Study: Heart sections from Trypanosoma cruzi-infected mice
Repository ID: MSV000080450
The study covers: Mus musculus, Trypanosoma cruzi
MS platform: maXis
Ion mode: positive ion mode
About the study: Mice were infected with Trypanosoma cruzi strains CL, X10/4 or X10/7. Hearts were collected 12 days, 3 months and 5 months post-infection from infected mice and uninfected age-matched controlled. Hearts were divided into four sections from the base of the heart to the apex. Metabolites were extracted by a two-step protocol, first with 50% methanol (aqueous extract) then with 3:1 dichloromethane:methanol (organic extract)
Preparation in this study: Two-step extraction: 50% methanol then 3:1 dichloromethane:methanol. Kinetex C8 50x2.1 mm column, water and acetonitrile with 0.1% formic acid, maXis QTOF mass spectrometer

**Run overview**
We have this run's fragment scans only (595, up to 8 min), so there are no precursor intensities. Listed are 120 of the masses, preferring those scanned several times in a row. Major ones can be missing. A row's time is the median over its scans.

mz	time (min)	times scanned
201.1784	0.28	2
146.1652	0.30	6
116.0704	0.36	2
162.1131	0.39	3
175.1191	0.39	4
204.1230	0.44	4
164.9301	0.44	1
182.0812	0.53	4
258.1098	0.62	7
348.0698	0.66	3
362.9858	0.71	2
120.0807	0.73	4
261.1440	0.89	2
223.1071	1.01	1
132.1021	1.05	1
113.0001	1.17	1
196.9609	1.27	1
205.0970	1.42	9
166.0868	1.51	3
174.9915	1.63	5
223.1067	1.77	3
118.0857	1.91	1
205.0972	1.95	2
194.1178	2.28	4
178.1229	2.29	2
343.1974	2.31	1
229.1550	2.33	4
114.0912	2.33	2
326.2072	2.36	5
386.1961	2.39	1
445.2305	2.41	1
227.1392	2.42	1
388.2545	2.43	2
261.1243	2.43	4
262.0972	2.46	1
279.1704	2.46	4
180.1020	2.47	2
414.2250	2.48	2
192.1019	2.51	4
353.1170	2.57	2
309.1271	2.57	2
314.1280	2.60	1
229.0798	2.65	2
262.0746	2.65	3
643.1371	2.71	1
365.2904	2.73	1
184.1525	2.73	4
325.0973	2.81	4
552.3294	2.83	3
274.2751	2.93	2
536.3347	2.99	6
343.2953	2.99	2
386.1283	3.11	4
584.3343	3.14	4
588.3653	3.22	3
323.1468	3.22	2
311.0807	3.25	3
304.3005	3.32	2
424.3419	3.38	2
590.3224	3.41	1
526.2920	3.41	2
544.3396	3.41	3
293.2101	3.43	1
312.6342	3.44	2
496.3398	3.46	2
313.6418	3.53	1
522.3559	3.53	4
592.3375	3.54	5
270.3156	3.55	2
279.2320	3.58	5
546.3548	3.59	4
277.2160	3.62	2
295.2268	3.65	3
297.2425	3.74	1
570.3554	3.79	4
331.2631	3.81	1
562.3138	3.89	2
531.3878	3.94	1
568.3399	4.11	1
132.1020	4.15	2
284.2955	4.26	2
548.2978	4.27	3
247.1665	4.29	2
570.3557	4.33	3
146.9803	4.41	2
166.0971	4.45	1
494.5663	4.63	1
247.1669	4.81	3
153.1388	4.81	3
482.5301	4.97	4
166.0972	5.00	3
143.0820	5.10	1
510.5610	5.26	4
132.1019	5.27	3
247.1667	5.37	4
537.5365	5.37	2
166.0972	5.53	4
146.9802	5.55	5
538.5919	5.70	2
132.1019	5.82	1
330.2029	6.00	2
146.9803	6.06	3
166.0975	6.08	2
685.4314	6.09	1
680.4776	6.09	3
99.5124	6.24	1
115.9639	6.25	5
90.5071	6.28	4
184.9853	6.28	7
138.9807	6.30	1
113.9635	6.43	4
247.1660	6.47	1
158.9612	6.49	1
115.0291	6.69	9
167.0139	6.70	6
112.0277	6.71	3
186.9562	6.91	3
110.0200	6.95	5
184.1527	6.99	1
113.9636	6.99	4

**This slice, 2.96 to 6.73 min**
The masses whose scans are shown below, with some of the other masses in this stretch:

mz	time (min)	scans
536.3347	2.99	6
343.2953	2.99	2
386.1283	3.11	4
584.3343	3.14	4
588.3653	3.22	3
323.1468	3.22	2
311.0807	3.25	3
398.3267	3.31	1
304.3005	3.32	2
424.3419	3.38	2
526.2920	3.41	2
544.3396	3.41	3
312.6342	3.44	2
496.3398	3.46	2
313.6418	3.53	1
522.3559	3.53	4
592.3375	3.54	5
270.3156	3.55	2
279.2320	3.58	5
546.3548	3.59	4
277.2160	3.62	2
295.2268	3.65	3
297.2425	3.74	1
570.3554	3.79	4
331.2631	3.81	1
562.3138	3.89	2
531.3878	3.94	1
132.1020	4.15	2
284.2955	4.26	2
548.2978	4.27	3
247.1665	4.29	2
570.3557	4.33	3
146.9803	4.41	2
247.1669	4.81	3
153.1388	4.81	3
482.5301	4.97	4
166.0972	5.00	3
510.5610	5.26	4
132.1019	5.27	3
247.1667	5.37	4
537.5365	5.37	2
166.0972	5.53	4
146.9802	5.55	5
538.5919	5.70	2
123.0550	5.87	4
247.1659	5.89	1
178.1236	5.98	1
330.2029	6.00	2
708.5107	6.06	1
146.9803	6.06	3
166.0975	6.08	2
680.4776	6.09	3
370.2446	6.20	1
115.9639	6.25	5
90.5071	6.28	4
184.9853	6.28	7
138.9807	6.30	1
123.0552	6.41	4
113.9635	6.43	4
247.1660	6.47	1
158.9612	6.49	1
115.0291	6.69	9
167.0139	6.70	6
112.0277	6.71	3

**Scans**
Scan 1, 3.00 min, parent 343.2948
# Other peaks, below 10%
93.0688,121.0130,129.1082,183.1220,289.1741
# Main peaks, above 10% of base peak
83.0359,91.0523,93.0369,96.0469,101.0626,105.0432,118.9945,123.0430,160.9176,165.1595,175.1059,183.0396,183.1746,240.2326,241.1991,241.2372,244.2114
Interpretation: Tentative composition C19H39N2O3+. Class: Carboxylic acids and derivatives.
Peak assignments: 240.2326 C15H30NO+; 183.1746 C12H23O+; 123.0430 C7H7O2+; 105.0432 C6H5N2+; 93.0688 C7H9+

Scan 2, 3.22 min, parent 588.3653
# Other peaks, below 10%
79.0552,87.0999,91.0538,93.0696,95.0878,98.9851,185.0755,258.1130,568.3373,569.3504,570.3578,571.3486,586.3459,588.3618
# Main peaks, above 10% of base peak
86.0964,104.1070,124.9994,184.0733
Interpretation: [M+H]+ of PC 22:3, C30H54NO8P.
Peak assignments: 588.3618 precursor; 570.3578 C30H53NO7P+ (loss of H2O); 184.0733 C5H15NO4P+; 124.9994 C2H6O4P+; 104.1070 C5H14NO+; 98.9851 H4O4P+; 86.0964 C5H12N+

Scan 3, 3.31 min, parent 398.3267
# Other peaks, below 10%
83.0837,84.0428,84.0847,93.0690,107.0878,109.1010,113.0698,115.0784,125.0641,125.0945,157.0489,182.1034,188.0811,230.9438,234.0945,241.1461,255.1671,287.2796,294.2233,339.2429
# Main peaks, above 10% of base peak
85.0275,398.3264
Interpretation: The ion is C23H44NO4+. Class: Fatty Acyls.
Peak assignments: 398.3264 precursor; 93.0690 C7H9+; 85.0275 C4H5O2+

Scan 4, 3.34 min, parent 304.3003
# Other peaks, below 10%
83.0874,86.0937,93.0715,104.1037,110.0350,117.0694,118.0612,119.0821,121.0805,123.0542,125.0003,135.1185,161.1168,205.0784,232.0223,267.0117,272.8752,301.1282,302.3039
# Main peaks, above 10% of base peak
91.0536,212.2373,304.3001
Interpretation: The ion is C21H38N+. Class: Benzene and substituted derivatives.
Peak assignments: 304.3001 precursor; 212.2373 C14H30N+ (loss of C7H8); 93.0715 C7H9+; 91.0536 C7H7+

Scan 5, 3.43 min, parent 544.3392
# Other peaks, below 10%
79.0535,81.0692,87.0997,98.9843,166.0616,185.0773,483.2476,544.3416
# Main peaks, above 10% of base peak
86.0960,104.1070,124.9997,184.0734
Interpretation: The ion is C26H52NNaO7P+. Class: Glycerophospholipids. This ion alone may not settle the call.
Peak assignments: 544.3416 precursor; 104.1070 C5H14NO+; 86.0960 C5H12N+

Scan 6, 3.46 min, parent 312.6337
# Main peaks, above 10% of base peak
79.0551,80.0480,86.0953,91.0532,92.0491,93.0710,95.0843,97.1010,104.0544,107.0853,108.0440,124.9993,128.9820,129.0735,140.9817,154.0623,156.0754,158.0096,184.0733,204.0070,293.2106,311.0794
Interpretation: By mass alone: 97.1010 C7H13+, 93.0710 C7H9+, 86.0953 C5H12N+, 79.0551 C6H7+.

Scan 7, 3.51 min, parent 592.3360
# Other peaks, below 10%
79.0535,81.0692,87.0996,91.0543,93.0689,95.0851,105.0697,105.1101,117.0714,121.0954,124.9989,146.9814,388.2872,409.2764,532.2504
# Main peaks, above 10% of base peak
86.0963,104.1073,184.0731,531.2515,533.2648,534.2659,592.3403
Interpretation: Tentatively the lipid LPC 22:5 (C30H52NO7P, [M+Na]+).
Peak assignments: 592.3403 precursor; 533.2648 C27H43NaO7P+ (loss of C3H9N); 409.2764 C27H37O3+; 146.9814 C2H5NaO4P+; 105.0697 C8H9+; 104.1073 C5H14NO+; 95.0851 C7H11+; 91.0543 C7H7+; 86.0963 C5H12N+; 81.0692 C6H9+; 79.0535 C6H7+

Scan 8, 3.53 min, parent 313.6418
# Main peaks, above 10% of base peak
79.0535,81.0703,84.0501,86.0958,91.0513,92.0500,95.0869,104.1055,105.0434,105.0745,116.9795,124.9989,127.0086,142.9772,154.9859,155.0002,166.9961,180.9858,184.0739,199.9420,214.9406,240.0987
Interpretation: By mass alone: 104.1055 C5H14NO+, 95.0869 C7H11+, 92.0500 C6H6N+, 86.0958 C5H12N+, 81.0703 C6H9+. Often a marker: 104.1055 (choline); isomers are possible.

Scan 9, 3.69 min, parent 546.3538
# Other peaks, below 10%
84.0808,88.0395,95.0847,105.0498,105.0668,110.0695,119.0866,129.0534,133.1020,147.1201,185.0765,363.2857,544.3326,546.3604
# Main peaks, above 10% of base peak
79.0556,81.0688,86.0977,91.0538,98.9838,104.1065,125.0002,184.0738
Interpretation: Lipid: LPC 20:3 (C28H52NO7P, [M+H]+). The chain is known only by its carbons and double bonds.
Peak assignments: 546.3604 precursor; 363.2857 C23H39O3+; 184.0738 C5H15NO4P+; 133.1020 C10H13+; 129.0534 C6H9O3+; 125.0002 C2H6O4P+; 119.0866 C9H11+; 104.1065 C5H14NO+; 98.9838 H4O4P+; 95.0847 C7H11+; 91.0538 C7H7+; 88.0395 C3H6NO2+; 86.0977 C5H12N+; 84.0808 C5H10N+; 81.0688 C6H9+; 79.0556 C6H7+

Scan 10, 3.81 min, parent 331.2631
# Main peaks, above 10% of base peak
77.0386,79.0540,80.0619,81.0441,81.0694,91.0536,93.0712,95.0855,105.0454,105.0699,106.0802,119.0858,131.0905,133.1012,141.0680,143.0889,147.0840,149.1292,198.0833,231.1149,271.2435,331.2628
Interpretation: The ion is C22H35O2+.
Peak assignments: 331.2628 precursor; 271.2435 C20H31+ (loss of C2H4O2); 133.1012 C10H13+; 119.0858 C9H11+; 105.0699 C8H9+; 95.0855 C7H11+; 93.0712 C7H9+; 91.0536 C7H7+; 81.0694 C6H9+; 79.0540 C6H7+; 77.0386 C6H5+

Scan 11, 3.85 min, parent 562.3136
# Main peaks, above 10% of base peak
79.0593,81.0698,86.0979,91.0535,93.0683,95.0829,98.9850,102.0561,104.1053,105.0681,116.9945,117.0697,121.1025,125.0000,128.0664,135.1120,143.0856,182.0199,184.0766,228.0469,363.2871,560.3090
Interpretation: Likely formula C27H48NO9P ([M+H]+, ion C27H49NO9P+). A better scan would help confirm this.
Peak assignments: 363.2871 C23H39O3+; 184.0766 C12H10NO+; 182.0199 C4H9NO5P+; 143.0856 C11H11+; 125.0000 C2H6O4P+; 121.1025 C9H13+; 117.0697 C9H9+; 102.0561 C4H8NO2+; 98.9850 H4O4P+; 93.0683 C7H9+; 91.0535 C7H7+; 86.0979 C5H12N+; 81.0698 C6H9+

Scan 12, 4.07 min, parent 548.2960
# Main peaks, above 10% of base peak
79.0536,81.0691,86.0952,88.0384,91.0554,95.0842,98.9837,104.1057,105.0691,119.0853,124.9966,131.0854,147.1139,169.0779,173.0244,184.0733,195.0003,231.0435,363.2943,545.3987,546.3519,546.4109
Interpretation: Likely formula C26H46NO9P ([M+H]+, ion C26H47NO9P+).
Peak assignments: 184.0733 C5H15NO4P+; 131.0854 C10H11+; 119.0853 C9H11+; 105.0691 C8H9+; 104.1057 C5H14NO+; 98.9837 H4O4P+; 95.0842 C7H11+; 91.0554 C7H7+; 88.0384 C3H6NO2+; 86.0952 C5H12N+; 81.0691 C6H9+; 79.0536 C6H7+

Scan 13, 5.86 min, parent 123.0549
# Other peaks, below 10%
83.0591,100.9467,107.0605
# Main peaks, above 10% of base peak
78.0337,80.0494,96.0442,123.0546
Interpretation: [M+H]+ of C6H6N2O, probably Nicotinamide, NC(=O)c1cccnc1. Class: Pyridines and derivatives.
Peak assignments: 123.0546 precursor; 96.0442 C5H6NO+ (loss of HCN); 80.0494 C5H6N+ (loss of HNCO); 78.0337 C5H4N+ (loss of CH3NO)
Possible structures for C6H6N2O [M+H]+ (probability): Nicotinamide, NC(=O)c1cccnc1, p=0.89; other, p=0.11

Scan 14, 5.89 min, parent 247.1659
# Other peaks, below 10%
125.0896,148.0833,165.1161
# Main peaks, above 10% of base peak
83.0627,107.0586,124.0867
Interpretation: The ion is C12H19N6+. A better scan would help confirm this.
Peak assignments: 124.0867 C6H10N3+

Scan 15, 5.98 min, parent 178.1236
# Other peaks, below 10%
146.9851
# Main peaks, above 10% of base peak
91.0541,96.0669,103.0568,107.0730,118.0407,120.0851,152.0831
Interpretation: Likely formula C11H15NO ([M+H]+, ion C11H16NO+).
Peak assignments: 91.0541 C7H7+ (loss of C4H9NO)
Possible structures for C11H15NO [M+H]+ (probability): CC(=O)NC(C)Cc1ccccc1, p=0.08; Homophenylalaninylmethane, CC(=O)C(N)CCc1ccccc1, p=0.04; other, p=0.88

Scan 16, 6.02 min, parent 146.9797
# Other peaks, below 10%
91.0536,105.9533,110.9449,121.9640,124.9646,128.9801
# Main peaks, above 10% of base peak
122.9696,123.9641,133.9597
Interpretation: Reads as inorganic or metal-containing ion.

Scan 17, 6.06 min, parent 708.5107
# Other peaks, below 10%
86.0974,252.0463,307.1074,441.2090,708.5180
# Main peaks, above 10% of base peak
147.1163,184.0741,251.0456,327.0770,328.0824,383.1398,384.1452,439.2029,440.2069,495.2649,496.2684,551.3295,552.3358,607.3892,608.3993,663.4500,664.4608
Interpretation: Neutral losses: C2H7N to 663.4500. By mass alone: 86.0974 C5H12N+.

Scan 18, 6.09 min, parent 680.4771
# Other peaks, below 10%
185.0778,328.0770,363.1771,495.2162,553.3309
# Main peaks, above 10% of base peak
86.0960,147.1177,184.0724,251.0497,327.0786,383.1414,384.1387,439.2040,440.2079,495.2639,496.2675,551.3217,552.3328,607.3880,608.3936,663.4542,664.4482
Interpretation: Tentative composition C42H67NO4P+. Class: Organic phosphoric acids and derivatives.
Peak assignments: 664.4482 C41H63NO4P+ (loss of CH4); 663.4542 C42H64O4P+ (loss of NH3); 607.3880 C38H56O4P+ (loss of C4H11N); 495.2639 C30H40O4P+; 439.2040 C26H32O4P+; 384.1387 C21H23NO4P+; 383.1414 C22H24O4P+; 363.1771 C27H23O+; 184.0724 C5H15NO4P+; 147.1177 C11H15+

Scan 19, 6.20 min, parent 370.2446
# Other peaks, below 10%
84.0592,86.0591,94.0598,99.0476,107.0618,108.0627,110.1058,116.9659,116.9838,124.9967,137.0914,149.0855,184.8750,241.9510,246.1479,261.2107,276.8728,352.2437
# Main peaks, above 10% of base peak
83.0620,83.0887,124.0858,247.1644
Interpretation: By mass alone: 86.0591 C4H8NO+, 83.0620 C4H7N2+.

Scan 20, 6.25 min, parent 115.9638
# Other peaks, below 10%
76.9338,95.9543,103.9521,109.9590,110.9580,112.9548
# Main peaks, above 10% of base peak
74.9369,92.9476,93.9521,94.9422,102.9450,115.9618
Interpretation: Reads as inorganic or metal-containing ion.

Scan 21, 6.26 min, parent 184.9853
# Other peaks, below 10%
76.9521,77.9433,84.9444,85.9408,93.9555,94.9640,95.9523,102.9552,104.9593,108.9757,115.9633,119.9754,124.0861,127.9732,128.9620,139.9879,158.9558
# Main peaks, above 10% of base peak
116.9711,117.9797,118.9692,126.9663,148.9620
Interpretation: Reads as inorganic or metal-containing ion.

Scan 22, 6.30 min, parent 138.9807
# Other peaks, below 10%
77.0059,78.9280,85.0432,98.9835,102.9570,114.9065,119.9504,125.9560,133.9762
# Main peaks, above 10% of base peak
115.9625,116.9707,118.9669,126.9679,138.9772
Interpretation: Reads as inorganic or metal-containing ion.

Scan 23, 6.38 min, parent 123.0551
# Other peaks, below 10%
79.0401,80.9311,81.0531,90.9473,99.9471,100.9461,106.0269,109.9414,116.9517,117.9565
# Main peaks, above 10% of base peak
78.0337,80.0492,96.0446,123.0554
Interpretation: [M+H]+ of C6H6N2O, probably Nicotinamide, NC(=O)c1cccnc1.
Peak assignments: 123.0554 precursor; 96.0446 C5H6NO+ (loss of HCN); 80.0492 C5H6N+ (loss of HNCO); 78.0337 C5H4N+ (loss of CH3NO)
Possible structures for C6H6N2O [M+H]+ (probability): Nicotinamide, NC(=O)c1cccnc1, p=0.85; other, p=0.15

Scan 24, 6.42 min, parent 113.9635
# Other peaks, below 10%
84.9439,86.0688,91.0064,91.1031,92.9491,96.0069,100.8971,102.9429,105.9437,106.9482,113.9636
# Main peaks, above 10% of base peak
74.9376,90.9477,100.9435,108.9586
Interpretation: Reads as inorganic or metal-containing ion.

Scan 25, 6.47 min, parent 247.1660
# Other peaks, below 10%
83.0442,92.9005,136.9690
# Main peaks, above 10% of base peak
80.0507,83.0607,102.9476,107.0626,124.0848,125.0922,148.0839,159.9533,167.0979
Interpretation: Tentative composition C12H19N6+. A better scan would help confirm this. Much of the strong signal is not assigned to this ion.

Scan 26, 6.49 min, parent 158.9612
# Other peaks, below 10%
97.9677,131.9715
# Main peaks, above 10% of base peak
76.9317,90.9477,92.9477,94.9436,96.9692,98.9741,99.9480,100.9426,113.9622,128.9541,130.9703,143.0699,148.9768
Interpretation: Reads as inorganic or metal-containing ion. A better scan would help confirm this.

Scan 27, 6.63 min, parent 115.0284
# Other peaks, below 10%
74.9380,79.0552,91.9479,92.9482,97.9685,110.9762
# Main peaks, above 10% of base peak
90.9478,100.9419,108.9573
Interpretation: Reads as inorganic or metal-containing ion.

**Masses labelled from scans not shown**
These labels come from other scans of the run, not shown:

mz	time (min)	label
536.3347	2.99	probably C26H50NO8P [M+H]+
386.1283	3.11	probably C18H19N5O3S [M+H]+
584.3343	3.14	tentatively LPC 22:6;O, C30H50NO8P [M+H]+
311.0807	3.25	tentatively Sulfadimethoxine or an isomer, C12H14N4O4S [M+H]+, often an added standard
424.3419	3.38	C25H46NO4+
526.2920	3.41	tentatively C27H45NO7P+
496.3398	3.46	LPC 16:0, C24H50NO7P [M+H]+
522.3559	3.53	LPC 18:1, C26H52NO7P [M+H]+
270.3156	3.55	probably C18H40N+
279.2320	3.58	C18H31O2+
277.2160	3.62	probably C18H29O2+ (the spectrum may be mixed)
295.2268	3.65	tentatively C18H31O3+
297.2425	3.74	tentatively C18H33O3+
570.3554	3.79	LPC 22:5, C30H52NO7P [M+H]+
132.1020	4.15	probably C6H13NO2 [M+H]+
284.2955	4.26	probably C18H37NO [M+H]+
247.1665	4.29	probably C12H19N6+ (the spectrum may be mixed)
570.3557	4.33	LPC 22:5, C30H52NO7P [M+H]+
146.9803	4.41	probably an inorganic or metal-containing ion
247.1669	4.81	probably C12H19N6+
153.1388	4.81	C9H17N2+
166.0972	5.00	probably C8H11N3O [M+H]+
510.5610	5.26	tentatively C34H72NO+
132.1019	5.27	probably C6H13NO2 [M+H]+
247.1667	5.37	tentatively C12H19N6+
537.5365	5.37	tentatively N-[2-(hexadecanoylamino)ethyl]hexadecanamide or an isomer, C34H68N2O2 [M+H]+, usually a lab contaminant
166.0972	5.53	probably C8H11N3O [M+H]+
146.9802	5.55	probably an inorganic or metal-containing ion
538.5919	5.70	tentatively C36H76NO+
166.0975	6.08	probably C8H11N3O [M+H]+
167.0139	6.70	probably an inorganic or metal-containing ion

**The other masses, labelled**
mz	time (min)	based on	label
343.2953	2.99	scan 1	tentatively C19H39N2O3+
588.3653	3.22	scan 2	PC 22:3, C30H54NO8P [M+H]+
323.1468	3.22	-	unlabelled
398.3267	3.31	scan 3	C23H44NO4+
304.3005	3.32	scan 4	C21H38N+
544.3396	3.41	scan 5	probably C26H52NNaO7P+
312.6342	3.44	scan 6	unlabelled
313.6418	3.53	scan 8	unlabelled
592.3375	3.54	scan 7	tentatively LPC 22:5, C30H52NO7P [M+Na]+
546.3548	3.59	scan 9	LPC 20:3, C28H52NO7P [M+H]+
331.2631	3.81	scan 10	C22H35O2+
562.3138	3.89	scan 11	probably C27H48NO9P [M+H]+
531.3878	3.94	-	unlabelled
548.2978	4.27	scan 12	probably C26H46NO9P [M+H]+
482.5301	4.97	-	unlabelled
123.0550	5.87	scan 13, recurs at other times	likely Nicotinamide, C6H6N2O [M+H]+ (perhaps background, or a peak's tail)
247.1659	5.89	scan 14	probably C12H19N6+
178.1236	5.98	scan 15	probably C11H15NO [M+H]+
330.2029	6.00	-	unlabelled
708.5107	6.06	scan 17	unlabelled
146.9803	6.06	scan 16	probably an inorganic or metal-containing ion
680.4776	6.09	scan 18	tentatively C42H67NO4P+
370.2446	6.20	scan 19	unlabelled
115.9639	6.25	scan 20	probably an inorganic or metal-containing ion
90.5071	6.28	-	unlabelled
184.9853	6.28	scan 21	probably an inorganic or metal-containing ion
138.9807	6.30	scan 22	probably an inorganic or metal-containing ion
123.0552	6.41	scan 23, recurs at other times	likely Nicotinamide, C6H6N2O [M+H]+ (perhaps background, or a peak's tail)
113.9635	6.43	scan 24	probably an inorganic or metal-containing ion
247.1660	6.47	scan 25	tentatively C12H19N6+ (the spectrum may be mixed)
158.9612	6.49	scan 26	probably an inorganic or metal-containing ion
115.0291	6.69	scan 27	probably an inorganic or metal-containing ion
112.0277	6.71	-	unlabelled